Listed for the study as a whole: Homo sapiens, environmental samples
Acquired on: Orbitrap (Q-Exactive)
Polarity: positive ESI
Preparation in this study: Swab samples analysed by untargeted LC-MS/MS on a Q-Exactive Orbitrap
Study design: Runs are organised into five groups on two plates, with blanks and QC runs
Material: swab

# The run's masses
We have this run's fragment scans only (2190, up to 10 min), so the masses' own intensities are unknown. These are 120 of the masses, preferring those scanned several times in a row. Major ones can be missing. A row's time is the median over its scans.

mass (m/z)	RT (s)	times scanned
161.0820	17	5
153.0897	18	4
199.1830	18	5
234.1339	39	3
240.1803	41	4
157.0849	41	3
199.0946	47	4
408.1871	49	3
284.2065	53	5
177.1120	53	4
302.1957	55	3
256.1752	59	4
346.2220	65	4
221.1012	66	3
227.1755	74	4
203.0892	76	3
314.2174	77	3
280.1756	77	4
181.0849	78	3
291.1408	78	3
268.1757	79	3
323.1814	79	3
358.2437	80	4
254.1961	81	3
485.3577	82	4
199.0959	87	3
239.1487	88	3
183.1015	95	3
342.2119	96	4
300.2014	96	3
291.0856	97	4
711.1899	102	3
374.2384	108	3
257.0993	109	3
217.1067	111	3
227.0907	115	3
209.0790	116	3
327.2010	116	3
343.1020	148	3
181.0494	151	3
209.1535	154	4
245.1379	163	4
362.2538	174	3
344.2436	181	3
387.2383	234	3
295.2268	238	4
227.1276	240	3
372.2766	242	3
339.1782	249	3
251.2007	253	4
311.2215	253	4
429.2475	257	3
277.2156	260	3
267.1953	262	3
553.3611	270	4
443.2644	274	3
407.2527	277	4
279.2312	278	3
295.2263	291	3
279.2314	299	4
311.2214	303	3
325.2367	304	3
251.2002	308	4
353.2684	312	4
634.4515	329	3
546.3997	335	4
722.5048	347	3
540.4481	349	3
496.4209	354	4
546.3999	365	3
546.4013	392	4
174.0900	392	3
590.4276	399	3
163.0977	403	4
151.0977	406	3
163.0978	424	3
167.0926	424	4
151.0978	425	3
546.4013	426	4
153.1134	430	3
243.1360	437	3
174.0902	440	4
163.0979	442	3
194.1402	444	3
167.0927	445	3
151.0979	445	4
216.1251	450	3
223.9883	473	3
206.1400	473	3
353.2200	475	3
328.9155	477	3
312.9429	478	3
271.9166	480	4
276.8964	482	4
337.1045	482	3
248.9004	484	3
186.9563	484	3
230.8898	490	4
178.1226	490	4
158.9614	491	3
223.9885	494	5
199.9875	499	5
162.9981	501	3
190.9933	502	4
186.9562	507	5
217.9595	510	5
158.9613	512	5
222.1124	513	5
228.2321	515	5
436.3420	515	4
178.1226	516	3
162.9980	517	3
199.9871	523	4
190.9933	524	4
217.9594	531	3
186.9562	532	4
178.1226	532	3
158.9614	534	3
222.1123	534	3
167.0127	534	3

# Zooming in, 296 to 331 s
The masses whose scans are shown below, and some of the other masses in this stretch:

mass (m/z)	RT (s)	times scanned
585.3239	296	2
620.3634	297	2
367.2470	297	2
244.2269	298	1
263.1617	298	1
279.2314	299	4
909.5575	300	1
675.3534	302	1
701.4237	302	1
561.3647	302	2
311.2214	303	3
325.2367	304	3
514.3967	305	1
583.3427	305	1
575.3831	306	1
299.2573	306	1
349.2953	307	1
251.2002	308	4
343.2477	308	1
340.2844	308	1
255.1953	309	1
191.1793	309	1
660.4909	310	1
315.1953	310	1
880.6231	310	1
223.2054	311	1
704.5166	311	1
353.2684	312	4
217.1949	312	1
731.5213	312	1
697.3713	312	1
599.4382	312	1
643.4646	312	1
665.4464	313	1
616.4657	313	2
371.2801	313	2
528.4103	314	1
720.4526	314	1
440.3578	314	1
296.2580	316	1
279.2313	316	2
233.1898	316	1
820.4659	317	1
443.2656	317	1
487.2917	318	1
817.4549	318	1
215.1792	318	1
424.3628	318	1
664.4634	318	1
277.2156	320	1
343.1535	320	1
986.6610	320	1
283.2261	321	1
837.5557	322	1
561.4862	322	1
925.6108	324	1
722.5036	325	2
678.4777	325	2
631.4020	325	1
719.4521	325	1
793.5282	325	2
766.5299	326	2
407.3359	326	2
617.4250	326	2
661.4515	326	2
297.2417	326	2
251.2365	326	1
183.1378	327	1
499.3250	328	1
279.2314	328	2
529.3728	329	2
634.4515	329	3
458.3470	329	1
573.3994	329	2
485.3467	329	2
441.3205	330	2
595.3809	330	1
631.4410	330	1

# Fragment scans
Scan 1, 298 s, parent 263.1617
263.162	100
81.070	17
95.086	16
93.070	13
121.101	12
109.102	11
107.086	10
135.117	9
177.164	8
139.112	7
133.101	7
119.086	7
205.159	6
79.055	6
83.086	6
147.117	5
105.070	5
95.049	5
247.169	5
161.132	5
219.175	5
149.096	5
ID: Ion C14H24NaO3+, likely [M+Na]+ of C14H24O3; structure open. This ion alone may not settle the call. Estimated probability 0.70.
Annotated peaks:
79.055: C6H7+ loss of C8H17NaO3
81.070: C6H9+ loss of C8H15NaO3
83.086: C6H11+ loss of C8H13NaO3
93.070: C7H9+ loss of C7H15NaO3
95.049: C6H7O+ loss of C8H17NaO2
95.086: C7H11+ loss of C7H13NaO3
105.070: C8H9+
107.086: C8H11+ loss of C6H13NaO3
109.102: C8H13+ loss of C6H11NaO3
119.086: C9H11+
121.101: C9H13+ loss of C5H11NaO3
135.117: C10H15+ loss of C4H9NaO3
139.112: C9H15O+ loss of C5H9NaO2
147.117: C11H15+
149.096: C10H13O+
161.132: C12H17+
177.164: C13H21+ loss of CH3NaO3
205.159: C14H21O+
263.162: precursor

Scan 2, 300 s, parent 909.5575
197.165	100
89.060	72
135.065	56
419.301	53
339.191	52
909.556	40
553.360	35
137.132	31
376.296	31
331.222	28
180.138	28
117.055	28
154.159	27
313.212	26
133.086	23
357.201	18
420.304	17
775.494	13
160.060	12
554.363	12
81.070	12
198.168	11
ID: Fragments with one fitting formula: 154.159 C10H20N+, 137.132 C10H17+, 117.055 C5H9O3+, 89.060 C4H9O2+, 81.070 C6H9+. Formula: undetermined. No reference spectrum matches.

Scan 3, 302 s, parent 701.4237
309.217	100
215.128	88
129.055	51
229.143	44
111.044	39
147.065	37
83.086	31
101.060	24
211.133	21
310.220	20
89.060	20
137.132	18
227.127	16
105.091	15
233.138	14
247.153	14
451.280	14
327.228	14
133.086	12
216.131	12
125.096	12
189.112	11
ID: Fragments with one fitting formula: 137.132 C10H17+, 129.055 C6H9O3+, 125.096 C8H13O+, 111.044 C6H7O2+, 105.091 C5H13O2+, 101.060 C5H9O2+, 89.060 C4H9O2+, 83.086 C6H11+. Formula: undetermined. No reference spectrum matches.

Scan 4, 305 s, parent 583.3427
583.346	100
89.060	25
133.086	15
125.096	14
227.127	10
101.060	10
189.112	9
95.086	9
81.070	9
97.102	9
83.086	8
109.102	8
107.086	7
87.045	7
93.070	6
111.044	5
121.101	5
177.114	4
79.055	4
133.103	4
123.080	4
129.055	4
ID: Fragments with one fitting formula: 129.055 C6H9O3+, 125.096 C8H13O+, 123.080 C8H11O+, 121.101 C9H13+, 111.044 C6H7O2+, 109.102 C8H13+, 107.086 C8H11+, 101.060 C5H9O2+, 97.102 C7H13+, 95.086 C7H11+, 93.070 C7H9+, 89.060 C4H9O2+, 87.045 C4H7O2+, 83.086 C6H11+, 81.070 C6H9+, 79.055 C6H7+. Formula: undetermined. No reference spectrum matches.

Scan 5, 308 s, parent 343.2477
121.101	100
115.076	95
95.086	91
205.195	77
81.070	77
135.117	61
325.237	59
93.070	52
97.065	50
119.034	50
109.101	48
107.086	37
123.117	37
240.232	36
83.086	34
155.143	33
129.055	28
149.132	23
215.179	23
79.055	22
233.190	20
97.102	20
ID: Ion C19H35O5+, likely [M+H]+ of C19H34O5; structure open. Estimated probability 0.72.
Annotated peaks:
79.055: C6H7+
81.070: C6H9+
83.086: C6H11+
93.070: C7H9+
95.086: C7H11+
97.065: C6H9O+
97.102: C7H13+
107.086: C8H11+
109.101: C8H13+
115.076: C6H11O2+
119.034: C4H7O4+
121.101: C9H13+
123.117: C9H15+
129.055: C6H9O3+
135.117: C10H15+
149.132: C11H17+ loss of C8H18O5
155.143: C10H19O+ loss of C9H16O4
205.195: C15H25+ loss of C4H10O5
215.179: C16H23+
233.190: C16H25O+
325.237: C19H33O4+ loss of H2O

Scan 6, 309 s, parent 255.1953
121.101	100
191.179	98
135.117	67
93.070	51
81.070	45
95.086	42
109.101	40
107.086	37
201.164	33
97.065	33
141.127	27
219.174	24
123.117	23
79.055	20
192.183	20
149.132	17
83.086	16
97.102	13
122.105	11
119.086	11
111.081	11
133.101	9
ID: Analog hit: Brassylic acid | O=C(O)CCCCCCCCCCCC(=O)O | [M+H-H2O]+ | delta +28.0313 | +C2H4. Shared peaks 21, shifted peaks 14. Ion formula C15H27O3+. Reads as C2H4 more (chain two carbons longer, or two methyls). The scaffold is a hypothesis.
Annotated peaks:
79.055: C6H7+ loss of C9H20O3
81.070: C6H9+ loss of C9H18O3
83.086: C6H11+ loss of C9H16O3
93.070: C7H9+ loss of C8H18O3
95.086: C7H11+ loss of C8H16O3
97.065: C6H9O+ loss of C9H18O2
97.102: C7H13+ loss of C8H14O3
107.086: C8H11+ loss of C7H16O3
109.101: C8H13+ loss of C7H14O3
111.081: C7H11O+ loss of C8H16O2
119.086: C9H11+
121.101: C9H13+ loss of C6H14O3
123.117: C9H15+ loss of C6H12O3
135.117: C10H15+ loss of C5H12O3
149.132: C11H17+ loss of C4H10O3
191.179: C14H23+ loss of CH2O2 + H2O
201.164: C15H21+ loss of 3 H2O
219.174: C15H23O+ loss of 2 H2O

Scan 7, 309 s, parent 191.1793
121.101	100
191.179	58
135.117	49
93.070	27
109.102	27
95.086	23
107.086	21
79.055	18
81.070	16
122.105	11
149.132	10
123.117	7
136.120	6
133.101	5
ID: Composition C14H23+; not identified further. Estimated probability 1.00.
Annotated peaks:
79.055: C6H7+ loss of C8H16
81.070: C6H9+ loss of C8H14
93.070: C7H9+ loss of C7H14
95.086: C7H11+ loss of C7H12
107.086: C8H11+ loss of C6H12
109.102: C8H13+ loss of C6H10
121.101: C9H13+ loss of C5H10
123.117: C9H15+ loss of C5H8
135.117: C10H15+ loss of C4H8
149.132: C11H17+ loss of C3H6
191.179: precursor

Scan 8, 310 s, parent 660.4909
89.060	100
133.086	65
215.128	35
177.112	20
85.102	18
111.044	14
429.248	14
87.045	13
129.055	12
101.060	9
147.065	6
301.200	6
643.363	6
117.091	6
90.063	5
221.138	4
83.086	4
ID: Tentatively CCCCCCCCCCOCCOCCOCCOCCOCCOCCOCCOCCOCCOCCOCCO or a related isomer (C32H66O12, [M+NH4]+). Estimated probability 0.54. Likely class: Organooxygen compounds.
Annotated peaks:
83.086: C6H11+
85.102: C6H13+
87.045: C4H7O2+
89.060: C4H9O2+
101.060: C5H9O2+
111.044: C6H7O2+
117.091: C6H13O2+
129.055: C6H9O3+
147.065: C6H11O4+
177.112: C8H17O4+
215.128: C11H19O4+
221.138: C10H21O5+
301.200: C16H29O5+

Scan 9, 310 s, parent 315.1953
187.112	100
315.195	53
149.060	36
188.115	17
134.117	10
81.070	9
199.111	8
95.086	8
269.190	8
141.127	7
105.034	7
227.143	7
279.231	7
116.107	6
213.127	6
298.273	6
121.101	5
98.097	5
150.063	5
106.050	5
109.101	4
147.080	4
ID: Tentative: 1,4a-dimethyl-9-oxo-7-propan-2-yl-3,4,10,10a-tetrahydro-2H-phenanthrene-1-carboxylic acid (C20H26O3, [M+H]+), CC(C)c1ccc2c(c1)C(=O)CC1C(C)(C(=O)O)CCCC21C, or a close isomer.
Annotated peaks:
147.080: C10H11O+ loss of C10H16O2
187.112: C13H15O+ loss of C7H12O2
199.111: C14H15O+ loss of C6H12O2
213.127: C15H17O+ loss of C5H10O2
227.143: C16H19O+ loss of C4H8O2
269.190: C19H25O+ loss of CH2O2
315.195: precursor

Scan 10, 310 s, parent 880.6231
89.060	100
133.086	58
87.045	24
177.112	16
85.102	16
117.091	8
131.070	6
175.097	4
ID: Ion C42H90NO17+, likely [M+NH4]+ of C42H86O17; structure open. Estimated probability 0.95.
Annotated peaks:
85.102: C6H13+
87.045: C4H7O2+
89.060: C4H9O2+
117.091: C6H13O2+
131.070: C6H11O3+
175.097: C8H15O4+
177.112: C8H17O4+

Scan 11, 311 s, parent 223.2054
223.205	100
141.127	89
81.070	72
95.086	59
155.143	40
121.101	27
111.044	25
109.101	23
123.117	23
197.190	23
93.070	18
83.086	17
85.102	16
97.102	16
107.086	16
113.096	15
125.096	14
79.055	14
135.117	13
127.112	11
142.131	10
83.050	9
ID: Composition C15H27O+; not identified further. Estimated probability 1.00.
Annotated peaks:
79.055: C6H7+ loss of C9H20O
81.070: C6H9+ loss of C9H18O
83.050: C5H7O+ loss of C10H20
83.086: C6H11+ loss of C9H16O
85.102: C6H13+ loss of C9H14O
93.070: C7H9+ loss of C8H18O
95.086: C7H11+ loss of C8H16O
97.102: C7H13+ loss of C8H14O
107.086: C8H11+ loss of C7H16O
109.101: C8H13+ loss of C7H14O
113.096: C7H13O+ loss of C8H14
121.101: C9H13+ loss of C6H14O
123.117: C9H15+ loss of C6H12O
125.096: C8H13O+ loss of C7H14
127.112: C8H15O+ loss of C7H12
135.117: C10H15+ loss of C5H12O
141.127: C9H17O+ loss of C6H10
155.143: C10H19O+ loss of C5H8
197.190: C13H25O+ loss of C2H2
223.205: precursor

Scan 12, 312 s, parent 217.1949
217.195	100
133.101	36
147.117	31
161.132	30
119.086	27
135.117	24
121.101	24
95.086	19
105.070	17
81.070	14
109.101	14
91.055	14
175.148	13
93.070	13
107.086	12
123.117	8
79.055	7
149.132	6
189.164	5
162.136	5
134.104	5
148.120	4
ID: Composition C16H25+; not identified further. Estimated probability 1.00.
Annotated peaks:
79.055: C6H7+ loss of C10H18
81.070: C6H9+ loss of C10H16
91.055: C7H7+ loss of C9H18
93.070: C7H9+ loss of C9H16
95.086: C7H11+ loss of C9H14
105.070: C8H9+ loss of C8H16
107.086: C8H11+ loss of C8H14
109.101: C8H13+ loss of C8H12
119.086: C9H11+ loss of C7H14
121.101: C9H13+ loss of C7H12
123.117: C9H15+ loss of C7H10
135.117: C10H15+ loss of C6H10
147.117: C11H15+ loss of C5H10
149.132: C11H17+ loss of C5H8
161.132: C12H17+ loss of C4H8
175.148: C13H19+ loss of C3H6
189.164: C14H21+ loss of C2H4
217.195: precursor

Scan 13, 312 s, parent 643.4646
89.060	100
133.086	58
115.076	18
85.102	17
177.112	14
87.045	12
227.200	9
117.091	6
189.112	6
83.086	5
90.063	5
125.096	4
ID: Appears at about the same time as scan 8, and together they fit one molecule, C32H66O12, as [M+NH4]+ there and [M+H]+ here. The ion is then C32H67O12+.
Annotated peaks:
83.086: C6H11+
85.102: C6H13+
87.045: C4H7O2+
89.060: C4H9O2+
115.076: C6H11O2+
117.091: C6H13O2+
125.096: C8H13O+
177.112: C8H17O4+
189.112: C9H17O4+
227.200: C14H27O2+

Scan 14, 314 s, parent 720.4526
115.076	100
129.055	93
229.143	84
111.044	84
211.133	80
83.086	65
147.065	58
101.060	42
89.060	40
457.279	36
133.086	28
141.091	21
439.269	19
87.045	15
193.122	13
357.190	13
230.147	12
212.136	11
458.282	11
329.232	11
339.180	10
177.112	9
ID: Ion C36H66NO13+, likely [M+NH4]+ of C36H62O13; structure open. Estimated probability 0.93.
Candidates for C36H62O13 [M+NH4]+, with the chance of each:
O=C(O)CCCCC(=O)OCCCCCCOC(=O)CCCCC(=O)OCCCCCCOC(=O)CCCCC(=O)OCCCCCCO (in silico) 12%
not listed 88%
Annotated peaks:
83.086: C6H11+
87.045: C4H7O2+
89.060: C4H9O2+
101.060: C5H9O2+
111.044: C6H7O2+
115.076: C6H11O2+
129.055: C6H9O3+
141.091: C8H13O2+
147.065: C6H11O4+
177.112: C8H17O4+
193.122: C12H17O2+
211.133: C12H19O3+
229.143: C12H21O4+
329.232: C18H33O5+
339.180: C18H27O6+
357.190: C18H29O7+
439.269: C24H39O7+
457.279: C24H41O8+

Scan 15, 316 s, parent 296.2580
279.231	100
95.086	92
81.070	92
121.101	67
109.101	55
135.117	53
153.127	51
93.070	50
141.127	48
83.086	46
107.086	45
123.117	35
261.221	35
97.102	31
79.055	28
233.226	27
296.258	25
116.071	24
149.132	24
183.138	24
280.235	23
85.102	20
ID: Composition C18H34NO2+; not identified further. Estimated probability 1.00.
Annotated peaks:
79.055: C6H7+
81.070: C6H9+
83.086: C6H11+
85.102: C6H13+
93.070: C7H9+
95.086: C7H11+
97.102: C7H13+ loss of C11H21NO2
107.086: C8H11+ loss of C10H23NO2
109.101: C8H13+ loss of C10H21NO2
116.071: C5H10NO2+ loss of C13H24
121.101: C9H13+ loss of C9H21NO2
123.117: C9H15+ loss of C9H19NO2
135.117: C10H15+ loss of C8H19NO2
141.127: C9H17O+ loss of C9H17NO
149.132: C11H17+ loss of C7H17NO2
153.127: C10H17O+ loss of C8H17NO
183.138: C11H19O2+ loss of C7H15N
233.226: C17H29+ loss of CH5NO2
261.221: C18H29O+ loss of H2O + NH3
279.231: C18H31O2+ loss of NH3
296.258: precursor

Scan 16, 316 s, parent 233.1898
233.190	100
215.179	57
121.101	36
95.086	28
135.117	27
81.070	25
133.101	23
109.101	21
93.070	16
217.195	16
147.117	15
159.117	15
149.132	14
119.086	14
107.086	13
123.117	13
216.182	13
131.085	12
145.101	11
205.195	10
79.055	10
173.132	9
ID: Composition C16H25O+; not identified further. Estimated probability 1.00.
Annotated peaks:
79.055: C6H7+ loss of C10H18O
81.070: C6H9+ loss of C10H16O
93.070: C7H9+ loss of C9H16O
95.086: C7H11+ loss of C9H14O
107.086: C8H11+ loss of C8H14O
109.101: C8H13+ loss of C8H12O
119.086: C9H11+ loss of C7H14O
121.101: C9H13+ loss of C7H12O
123.117: C9H15+ loss of C7H10O
131.085: C10H11+ loss of C6H14O
135.117: C10H15+ loss of C6H10O
145.101: C11H13+ loss of C5H12O
147.117: C11H15+ loss of C5H10O
149.132: C11H17+ loss of C5H8O
159.117: C12H15+ loss of C4H10O
173.132: C13H17+ loss of C3H8O
205.195: C15H25+ loss of CO
215.179: C16H23+ loss of H2O
233.190: precursor

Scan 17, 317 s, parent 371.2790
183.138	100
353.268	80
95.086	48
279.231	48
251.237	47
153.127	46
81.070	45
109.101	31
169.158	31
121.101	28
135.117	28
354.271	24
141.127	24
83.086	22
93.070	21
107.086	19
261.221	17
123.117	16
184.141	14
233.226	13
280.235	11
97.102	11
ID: Ion C21H39O5+, likely [M+H]+ of C21H38O5; structure open. Estimated probability 0.87.
Annotated peaks:
81.070: C6H9+
83.086: C6H11+
93.070: C7H9+
95.086: C7H11+
97.102: C7H13+
107.086: C8H11+
109.101: C8H13+
121.101: C9H13+
123.117: C9H15+
135.117: C10H15+
141.127: C9H17O+
153.127: C10H17O+
169.158: C11H21O+
183.138: C11H19O2+ loss of C10H20O3
233.226: C17H29+ loss of C4H10O5
251.237: C17H31O+ loss of C4H8O4
261.221: C18H29O+
279.231: C18H31O2+ loss of C3H8O3
353.268: C21H37O4+ loss of H2O

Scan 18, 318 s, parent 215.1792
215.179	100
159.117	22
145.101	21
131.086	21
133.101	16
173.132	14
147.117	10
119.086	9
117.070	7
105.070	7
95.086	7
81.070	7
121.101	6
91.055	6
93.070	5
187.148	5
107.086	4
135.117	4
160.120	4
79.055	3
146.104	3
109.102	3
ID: Composition C16H23+; not identified further. Estimated probability 1.00.
Annotated peaks:
79.055: C6H7+ loss of C10H16
81.070: C6H9+ loss of C10H14
91.055: C7H7+ loss of C9H16
93.070: C7H9+ loss of C9H14
95.086: C7H11+ loss of C9H12
105.070: C8H9+ loss of C8H14
107.086: C8H11+ loss of C8H12
109.102: C8H13+ loss of C8H10
117.070: C9H9+ loss of C7H14
119.086: C9H11+ loss of C7H12
121.101: C9H13+ loss of C7H10
131.086: C10H11+ loss of C6H12
135.117: C10H15+ loss of C6H8
145.101: C11H13+ loss of C5H10
147.117: C11H15+ loss of C5H8
159.117: C12H15+ loss of C4H8
173.132: C13H17+ loss of C3H6
187.148: C14H19+ loss of C2H4
215.179: precursor

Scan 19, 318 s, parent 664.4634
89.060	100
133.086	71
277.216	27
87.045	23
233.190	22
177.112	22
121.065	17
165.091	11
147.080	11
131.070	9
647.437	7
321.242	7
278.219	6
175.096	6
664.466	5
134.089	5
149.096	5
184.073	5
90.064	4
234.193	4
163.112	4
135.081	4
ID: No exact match. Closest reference: Nonoxynol-9, CCCCCCCCCc1ccc(OCCOCCOCCOCCOCCOCCOCCOCCOCCO)cc1 ([M+NH4]+ 634.4525), shifted by +30.0106 (+CH2O). (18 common, 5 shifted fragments) Likely C34H62O11, observed as [M+NH4]+. The scaffold is a hypothesis.
Annotated peaks:
87.045: C4H7O2+
89.060: C4H9O2+
121.065: C8H9O+
131.070: C6H11O3+
135.081: C9H11O+
147.080: C10H11O+
149.096: C10H13O+
163.112: C11H15O+
165.091: C10H13O2+
175.096: C8H15O4+
177.112: C8H17O4+
277.216: C18H29O2+
321.242: C20H33O3+
647.437: C34H63O11+ loss of NH3
664.466: precursor

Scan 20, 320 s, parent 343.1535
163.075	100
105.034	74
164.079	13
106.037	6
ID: Composition C20H23O5+; not identified further. Estimated probability 1.00.
Annotated peaks:
105.034: C7H5O+
163.075: C10H11O2+ loss of C10H12O3

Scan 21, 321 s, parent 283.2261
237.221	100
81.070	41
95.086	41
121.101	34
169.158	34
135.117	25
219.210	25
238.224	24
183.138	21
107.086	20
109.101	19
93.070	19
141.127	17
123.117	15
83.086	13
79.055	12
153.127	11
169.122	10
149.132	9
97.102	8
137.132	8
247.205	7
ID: Composition C17H31O3+; not identified further. Estimated probability 0.99.
Annotated peaks:
79.055: C6H7+
81.070: C6H9+
83.086: C6H11+
93.070: C7H9+ loss of C10H22O3
95.086: C7H11+ loss of C10H20O3
97.102: C7H13+ loss of C10H18O3
107.086: C8H11+ loss of C9H20O3
109.101: C8H13+ loss of C9H18O3
121.101: C9H13+ loss of C8H18O3
123.117: C9H15+ loss of C8H16O3
135.117: C10H15+ loss of C7H16O3
137.132: C10H17+ loss of C7H14O3
141.127: C9H17O+ loss of C8H14O2
149.132: C11H17+ loss of C6H14O3
153.127: C10H17O+ loss of C7H14O2
169.122: C10H17O2+ loss of C7H14O
169.158: C11H21O+ loss of C6H10O2
183.138: C11H19O2+ loss of C6H12O
219.210: C16H27+ loss of CH2O2 + H2O
237.221: C16H29O+ loss of CH2O2
247.205: C17H27O+ loss of 2 H2O

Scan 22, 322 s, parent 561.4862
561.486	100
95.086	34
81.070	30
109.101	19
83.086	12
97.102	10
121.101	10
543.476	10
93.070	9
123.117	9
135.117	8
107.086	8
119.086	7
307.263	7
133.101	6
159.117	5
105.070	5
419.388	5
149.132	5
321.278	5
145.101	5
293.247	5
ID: Composition C36H65O4+; not identified further. Estimated probability 1.00. Likely class: Fatty Acyls.
Annotated peaks:
81.070: C6H9+
83.086: C6H11+
93.070: C7H9+
95.086: C7H11+
97.102: C7H13+
105.070: C8H9+
107.086: C8H11+
109.101: C8H13+
119.086: C9H11+
121.101: C9H13+
123.117: C9H15+
135.117: C10H15+
145.101: C11H13+
149.132: C11H17+
159.117: C12H15+
293.247: C19H33O2+
307.263: C20H35O2+
321.278: C21H37O2+
419.388: C28H51O2+ loss of C8H14O2
543.476: C36H63O3+ loss of H2O
561.486: precursor

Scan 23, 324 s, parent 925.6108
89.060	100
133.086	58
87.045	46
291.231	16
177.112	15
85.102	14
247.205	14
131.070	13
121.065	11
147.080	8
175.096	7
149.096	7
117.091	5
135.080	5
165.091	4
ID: [M+H]+ of C47H88O17; best candidate, uncertain: CCCCCCCCCc1ccc(OCCOCCOCCOCCOCCOCCOCCOCCOCCOCCOCCOCCOCCOCCOCCOCCO)cc1. Estimated probability 0.57.
Candidates for C47H88O17 [M+H]+, with the chance of each:
CCCCCCCCCc1ccc(OCCOCCOCCOCCOCCOCCOCCOCCOCCOCCOCCOCCOCCOCCOCCOCCO)cc1 57%
not listed 43%
Annotated peaks:
85.102: C6H13+
87.045: C4H7O2+
89.060: C4H9O2+
117.091: C6H13O2+
121.065: C8H9O+
131.070: C6H11O3+
135.080: C9H11O+
147.080: C10H11O+
149.096: C10H13O+
165.091: C10H13O2+
175.096: C8H15O4+
177.112: C8H17O4+
247.205: C17H27O+
291.231: C19H31O2+

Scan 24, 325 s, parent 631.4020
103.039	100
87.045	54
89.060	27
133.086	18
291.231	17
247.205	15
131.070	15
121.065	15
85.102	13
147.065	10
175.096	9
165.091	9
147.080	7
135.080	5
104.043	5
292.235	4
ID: Composition C33H59O11+; not identified further. Estimated probability 0.99.
Annotated peaks:
85.102: C6H13+
87.045: C4H7O2+
89.060: C4H9O2+
103.039: C4H7O3+
121.065: C8H9O+
131.070: C6H11O3+
135.080: C9H11O+
147.065: C6H11O4+
147.080: C10H11O+
165.091: C10H13O2+
175.096: C8H15O4+
247.205: C17H27O+
291.231: C19H31O2+

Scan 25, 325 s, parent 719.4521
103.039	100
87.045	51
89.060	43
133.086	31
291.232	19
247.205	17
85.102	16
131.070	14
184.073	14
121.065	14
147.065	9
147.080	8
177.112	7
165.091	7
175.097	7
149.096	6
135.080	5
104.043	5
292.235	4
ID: Fragments with one fitting formula: 135.080 C9H11O+, 131.070 C6H11O3+, 121.065 C8H9O+, 103.039 C4H7O3+, 89.060 C4H9O2+, 87.045 C4H7O2+, 85.102 C6H13+. Formula: undetermined. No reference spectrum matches.

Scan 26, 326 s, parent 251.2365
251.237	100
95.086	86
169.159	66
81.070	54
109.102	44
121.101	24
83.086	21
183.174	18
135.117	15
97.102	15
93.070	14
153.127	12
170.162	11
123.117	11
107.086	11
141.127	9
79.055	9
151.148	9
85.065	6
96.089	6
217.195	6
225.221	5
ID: Composition C17H31O+; not identified further. Estimated probability 0.99.
Annotated peaks:
79.055: C6H7+ loss of C11H24O
81.070: C6H9+ loss of C11H22O
83.086: C6H11+ loss of C11H20O
85.065: C5H9O+ loss of C12H22
93.070: C7H9+ loss of C10H22O
95.086: C7H11+ loss of C10H20O
97.102: C7H13+ loss of C10H18O
107.086: C8H11+ loss of C9H20O
109.102: C8H13+ loss of C9H18O
121.101: C9H13+ loss of C8H18O
123.117: C9H15+ loss of C8H16O
135.117: C10H15+ loss of C7H16O
141.127: C9H17O+ loss of C8H14
151.148: C11H19+ loss of C6H12O
153.127: C10H17O+ loss of C7H14
169.159: C11H21O+ loss of C6H10
183.174: C12H23O+ loss of C5H8
217.195: C16H25+
225.221: C15H29O+ loss of C2H2
251.237: precursor

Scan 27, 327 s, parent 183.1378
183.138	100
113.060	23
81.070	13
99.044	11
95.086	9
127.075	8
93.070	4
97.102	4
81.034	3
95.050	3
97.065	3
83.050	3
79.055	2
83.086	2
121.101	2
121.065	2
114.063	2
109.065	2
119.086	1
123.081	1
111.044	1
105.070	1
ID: Composition C11H19O2+; not identified further. Estimated probability 1.00.
Annotated peaks:
79.055: C6H7+ loss of C5H12O2
81.034: C5H5O+ loss of C6H14O
81.070: C6H9+ loss of C5H10O2
83.050: C5H7O+ loss of C6H12O
83.086: C6H11+ loss of C5H8O2
93.070: C7H9+ loss of C4H10O2
95.050: C6H7O+ loss of C5H12O
95.086: C7H11+ loss of C4H8O2
97.065: C6H9O+ loss of C5H10O
97.102: C7H13+ loss of C4H6O2
99.044: C5H7O2+ loss of C6H12
105.070: C8H9+
109.065: C7H9O+ loss of C4H10O
111.044: C6H7O2+ loss of C5H12
113.060: C6H9O2+ loss of C5H10
119.086: C9H11+
121.065: C8H9O+
121.101: C9H13+ loss of C2H6O2
123.081: C8H11O+ loss of C3H8O
127.075: C7H11O2+ loss of C4H8
183.138: precursor

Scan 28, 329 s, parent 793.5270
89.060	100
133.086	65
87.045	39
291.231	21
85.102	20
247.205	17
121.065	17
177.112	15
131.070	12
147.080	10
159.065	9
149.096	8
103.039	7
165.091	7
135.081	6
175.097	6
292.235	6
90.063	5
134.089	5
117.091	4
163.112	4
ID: Tentatively CCCCCCCCCc1ccc(OCCOCCOCCOCCOCCOCCOCCOCCOCCOCCOCCOCCOCCO)cc1 or a related isomer (C41H76O14, [M+H]+). Estimated probability 0.52. Likely class: Phenol ethers.
Candidates for C41H76O14 [M+H]+, with the chance of each:
CCCCCCCCCc1ccc(OCCOCCOCCOCCOCCOCCOCCOCCOCCOCCOCCOCCOCCO)cc1 31%
CCC(C)CCC(CC)c1ccc(OCCOCCOCCOCCOCCOCCOCCOCCOCCOCCOCCOCCOCCO)cc1 5%
CCCCCCC(C)(C)c1ccc(OCCOCCOCCOCCOCCOCCOCCOCCOCCOCCOCCOCCOCCO)cc1 3%
not listed 61%
Annotated peaks:
85.102: C6H13+
87.045: C4H7O2+
89.060: C4H9O2+
103.039: C4H7O3+
117.091: C6H13O2+
121.065: C8H9O+
131.070: C6H11O3+
135.081: C9H11O+
147.080: C10H11O+
149.096: C10H13O+
159.065: C7H11O4+
163.112: C11H15O+
165.091: C10H13O2+
175.097: C8H15O4+
177.112: C8H17O4+
247.205: C17H27O+
291.231: C19H31O2+

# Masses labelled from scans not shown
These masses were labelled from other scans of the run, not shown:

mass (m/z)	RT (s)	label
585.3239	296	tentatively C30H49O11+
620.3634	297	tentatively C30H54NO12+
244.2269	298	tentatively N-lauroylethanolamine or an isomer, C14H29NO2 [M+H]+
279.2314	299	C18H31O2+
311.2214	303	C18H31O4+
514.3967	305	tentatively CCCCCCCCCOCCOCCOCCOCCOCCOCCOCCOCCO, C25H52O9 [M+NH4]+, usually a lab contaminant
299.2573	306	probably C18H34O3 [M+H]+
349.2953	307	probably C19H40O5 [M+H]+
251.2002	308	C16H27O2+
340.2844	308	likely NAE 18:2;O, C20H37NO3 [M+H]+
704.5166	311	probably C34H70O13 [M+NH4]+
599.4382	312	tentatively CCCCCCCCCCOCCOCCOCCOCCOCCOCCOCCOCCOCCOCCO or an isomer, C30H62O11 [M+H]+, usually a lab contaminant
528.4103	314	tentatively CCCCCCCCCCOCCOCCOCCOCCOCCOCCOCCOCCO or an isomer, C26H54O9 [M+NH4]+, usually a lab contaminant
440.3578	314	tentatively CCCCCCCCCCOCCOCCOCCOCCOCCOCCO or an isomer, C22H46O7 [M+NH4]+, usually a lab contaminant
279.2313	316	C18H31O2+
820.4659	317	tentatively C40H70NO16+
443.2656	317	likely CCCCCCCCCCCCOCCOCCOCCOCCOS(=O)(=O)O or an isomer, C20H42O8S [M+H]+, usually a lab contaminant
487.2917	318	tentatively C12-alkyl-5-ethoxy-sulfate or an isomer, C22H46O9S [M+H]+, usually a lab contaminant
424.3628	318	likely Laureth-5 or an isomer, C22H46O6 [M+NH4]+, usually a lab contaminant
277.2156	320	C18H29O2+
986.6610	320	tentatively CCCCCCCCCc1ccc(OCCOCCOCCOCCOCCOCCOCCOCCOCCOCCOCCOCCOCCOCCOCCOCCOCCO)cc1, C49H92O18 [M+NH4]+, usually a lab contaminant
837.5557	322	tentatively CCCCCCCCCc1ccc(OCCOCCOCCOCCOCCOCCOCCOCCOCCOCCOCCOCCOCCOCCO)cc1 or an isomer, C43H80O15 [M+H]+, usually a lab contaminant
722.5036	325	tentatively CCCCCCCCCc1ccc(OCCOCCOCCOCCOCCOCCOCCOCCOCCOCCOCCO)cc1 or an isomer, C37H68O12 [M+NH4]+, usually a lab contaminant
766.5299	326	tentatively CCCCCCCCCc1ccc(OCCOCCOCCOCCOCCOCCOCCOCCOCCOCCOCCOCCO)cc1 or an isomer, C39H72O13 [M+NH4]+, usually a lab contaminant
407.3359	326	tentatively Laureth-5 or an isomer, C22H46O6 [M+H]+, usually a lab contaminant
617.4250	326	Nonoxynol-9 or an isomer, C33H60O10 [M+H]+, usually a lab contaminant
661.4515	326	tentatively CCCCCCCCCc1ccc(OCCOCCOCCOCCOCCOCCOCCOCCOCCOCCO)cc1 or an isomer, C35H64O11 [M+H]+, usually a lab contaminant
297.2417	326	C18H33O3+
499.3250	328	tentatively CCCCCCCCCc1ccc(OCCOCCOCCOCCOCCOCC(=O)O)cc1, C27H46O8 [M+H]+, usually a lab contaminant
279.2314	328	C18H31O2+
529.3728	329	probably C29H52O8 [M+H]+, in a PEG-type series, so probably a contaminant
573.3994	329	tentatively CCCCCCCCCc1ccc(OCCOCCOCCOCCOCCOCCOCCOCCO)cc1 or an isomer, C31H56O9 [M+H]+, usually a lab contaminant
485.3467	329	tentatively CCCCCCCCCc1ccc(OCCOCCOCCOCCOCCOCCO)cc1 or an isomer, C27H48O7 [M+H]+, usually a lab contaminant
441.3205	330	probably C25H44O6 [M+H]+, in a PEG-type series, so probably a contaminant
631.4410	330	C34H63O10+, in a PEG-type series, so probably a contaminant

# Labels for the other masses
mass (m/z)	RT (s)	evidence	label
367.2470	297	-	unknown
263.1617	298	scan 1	probably C14H24O3 [M+Na]+
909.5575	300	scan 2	unknown
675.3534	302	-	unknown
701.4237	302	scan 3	unknown
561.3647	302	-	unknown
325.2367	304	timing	probably [M+H-H2O]+ of the molecule that gives 343.2477 (C19H34O5)
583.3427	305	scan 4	unknown
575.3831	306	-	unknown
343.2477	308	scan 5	probably C19H34O5 [M+H]+
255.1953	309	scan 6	C15H27O3+
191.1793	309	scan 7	C14H23+
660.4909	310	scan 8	tentatively CCCCCCCCCCOCCOCCOCCOCCOCCOCCOCCOCCOCCOCCOCCO or an isomer, C32H66O12 [M+NH4]+, usually a lab contaminant
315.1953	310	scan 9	tentatively 1,4a-dimethyl-9-oxo-7-propan-2-yl-3,4,10,10a-tetrahydro-2H-phenanthrene-1-carboxylic acid or an isomer, C20H26O3 [M+H]+
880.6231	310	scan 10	probably C42H86O17 [M+NH4]+
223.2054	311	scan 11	C15H27O+
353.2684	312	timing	probably [M+H-H2O]+ of the molecule that gives 371.2801 (C21H38O5)
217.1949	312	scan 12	C16H25+
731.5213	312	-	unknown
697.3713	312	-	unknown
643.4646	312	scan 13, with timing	probably [M+H]+ of the molecule that gives 660.4909 (tentatively CCCCCCCCCCOCCOCCOCCOCCOCCOCCOCCOCCOCCOCCOCCO or an isomer), usually a lab contaminant
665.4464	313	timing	probably [M+Na]+ of the molecule that gives 660.4909 (tentatively CCCCCCCCCCOCCOCCOCCOCCOCCOCCOCCOCCOCCOCCOCCO or an isomer), usually a lab contaminant
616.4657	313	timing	probably [M+NH4]+ of the molecule that gives 599.4382 (tentatively CCCCCCCCCCOCCOCCOCCOCCOCCOCCOCCOCCOCCOCCO or an isomer), usually a lab contaminant
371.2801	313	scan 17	probably C21H38O5 [M+H]+
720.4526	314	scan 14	probably C36H62O13 [M+NH4]+
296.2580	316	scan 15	C18H34NO2+
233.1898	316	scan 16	C16H25O+
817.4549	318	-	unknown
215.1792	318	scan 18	C16H23+
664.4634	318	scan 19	probably C34H62O11 [M+NH4]+
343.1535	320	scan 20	C20H23O5+
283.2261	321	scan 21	C17H31O3+
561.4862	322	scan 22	C36H65O4+
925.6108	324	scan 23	tentatively CCCCCCCCCc1ccc(OCCOCCOCCOCCOCCOCCOCCOCCOCCOCCOCCOCCOCCOCCOCCOCCO)cc1, C47H88O17 [M+H]+, usually a lab contaminant
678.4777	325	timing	probably [M+NH4]+ of the molecule that gives 661.4515 (C35H64O11), usually a lab contaminant
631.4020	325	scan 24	C33H59O11+
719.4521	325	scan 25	unknown
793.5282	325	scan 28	tentatively CCCCCCCCCc1ccc(OCCOCCOCCOCCOCCOCCOCCOCCOCCOCCOCCOCCOCCO)cc1 or an isomer, C41H76O14 [M+H]+, usually a lab contaminant
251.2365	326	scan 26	C17H31O+
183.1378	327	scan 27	C11H19O2+
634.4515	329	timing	probably [M+NH4]+ of the molecule that gives 617.4250 (Nonoxynol-9 or an isomer), usually a lab contaminant
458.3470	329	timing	probably [M+NH4]+ of the molecule that gives 441.3205 (C25H44O6), in a PEG-type series, so probably a contaminant
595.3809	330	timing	probably [M+Na]+ of the molecule that gives 573.3994 (tentatively CCCCCCCCCc1ccc(OCCOCCOCCOCCOCCOCCOCCOCCO)cc1 or an isomer), usually a lab contaminant

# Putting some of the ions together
- At 308 s, 2 masses probably come from one molecule, C19H34O5: 343.2477 [M+H]+ and 325.2367 [M+H-H2O]+.
- At 310 s, 3 masses probably come from one molecule, tentatively CCCCCCCCCCOCCOCCOCCOCCOCCOCCOCCOCCOCCOCCOCCO or an isomer (C32H66O12), usually a lab contaminant: 660.4909 [M+NH4]+, 643.4646 [M+H]+ and 665.4464 [M+Na]+.
- At 312 s, 2 masses probably come from one molecule, tentatively CCCCCCCCCCOCCOCCOCCOCCOCCOCCOCCOCCOCCOCCO or an isomer (C30H62O11), usually a lab contaminant: 599.4382 [M+H]+ and 616.4657 [M+NH4]+.
- At 313 s, 2 masses probably come from one molecule, C21H38O5: 371.2801 [M+H]+ and 353.2684 [M+H-H2O]+.
- At 326 s, 2 masses probably come from one molecule, Nonoxynol-9 or an isomer (C33H60O10), usually a lab contaminant: 617.4250 [M+H]+ and 634.4515 [M+NH4]+.
- At 326 s, 2 masses probably come from one molecule, tentatively CCCCCCCCCc1ccc(OCCOCCOCCOCCOCCOCCOCCOCCOCCOCCO)cc1 or an isomer (C35H64O11), usually a lab contaminant: 661.4515 [M+H]+ and 678.4777 [M+NH4]+.
- At 329 s, 2 masses probably come from one molecule, tentatively CCCCCCCCCc1ccc(OCCOCCOCCOCCOCCOCCOCCOCCO)cc1 or an isomer (C31H56O9), usually a lab contaminant: 573.3994 [M+H]+ and 595.3809 [M+Na]+.
- At 330 s, 2 masses probably come from one molecule, C25H44O6, in a PEG-type series, so probably a contaminant: 441.3205 [M+H]+ and 458.3470 [M+NH4]+.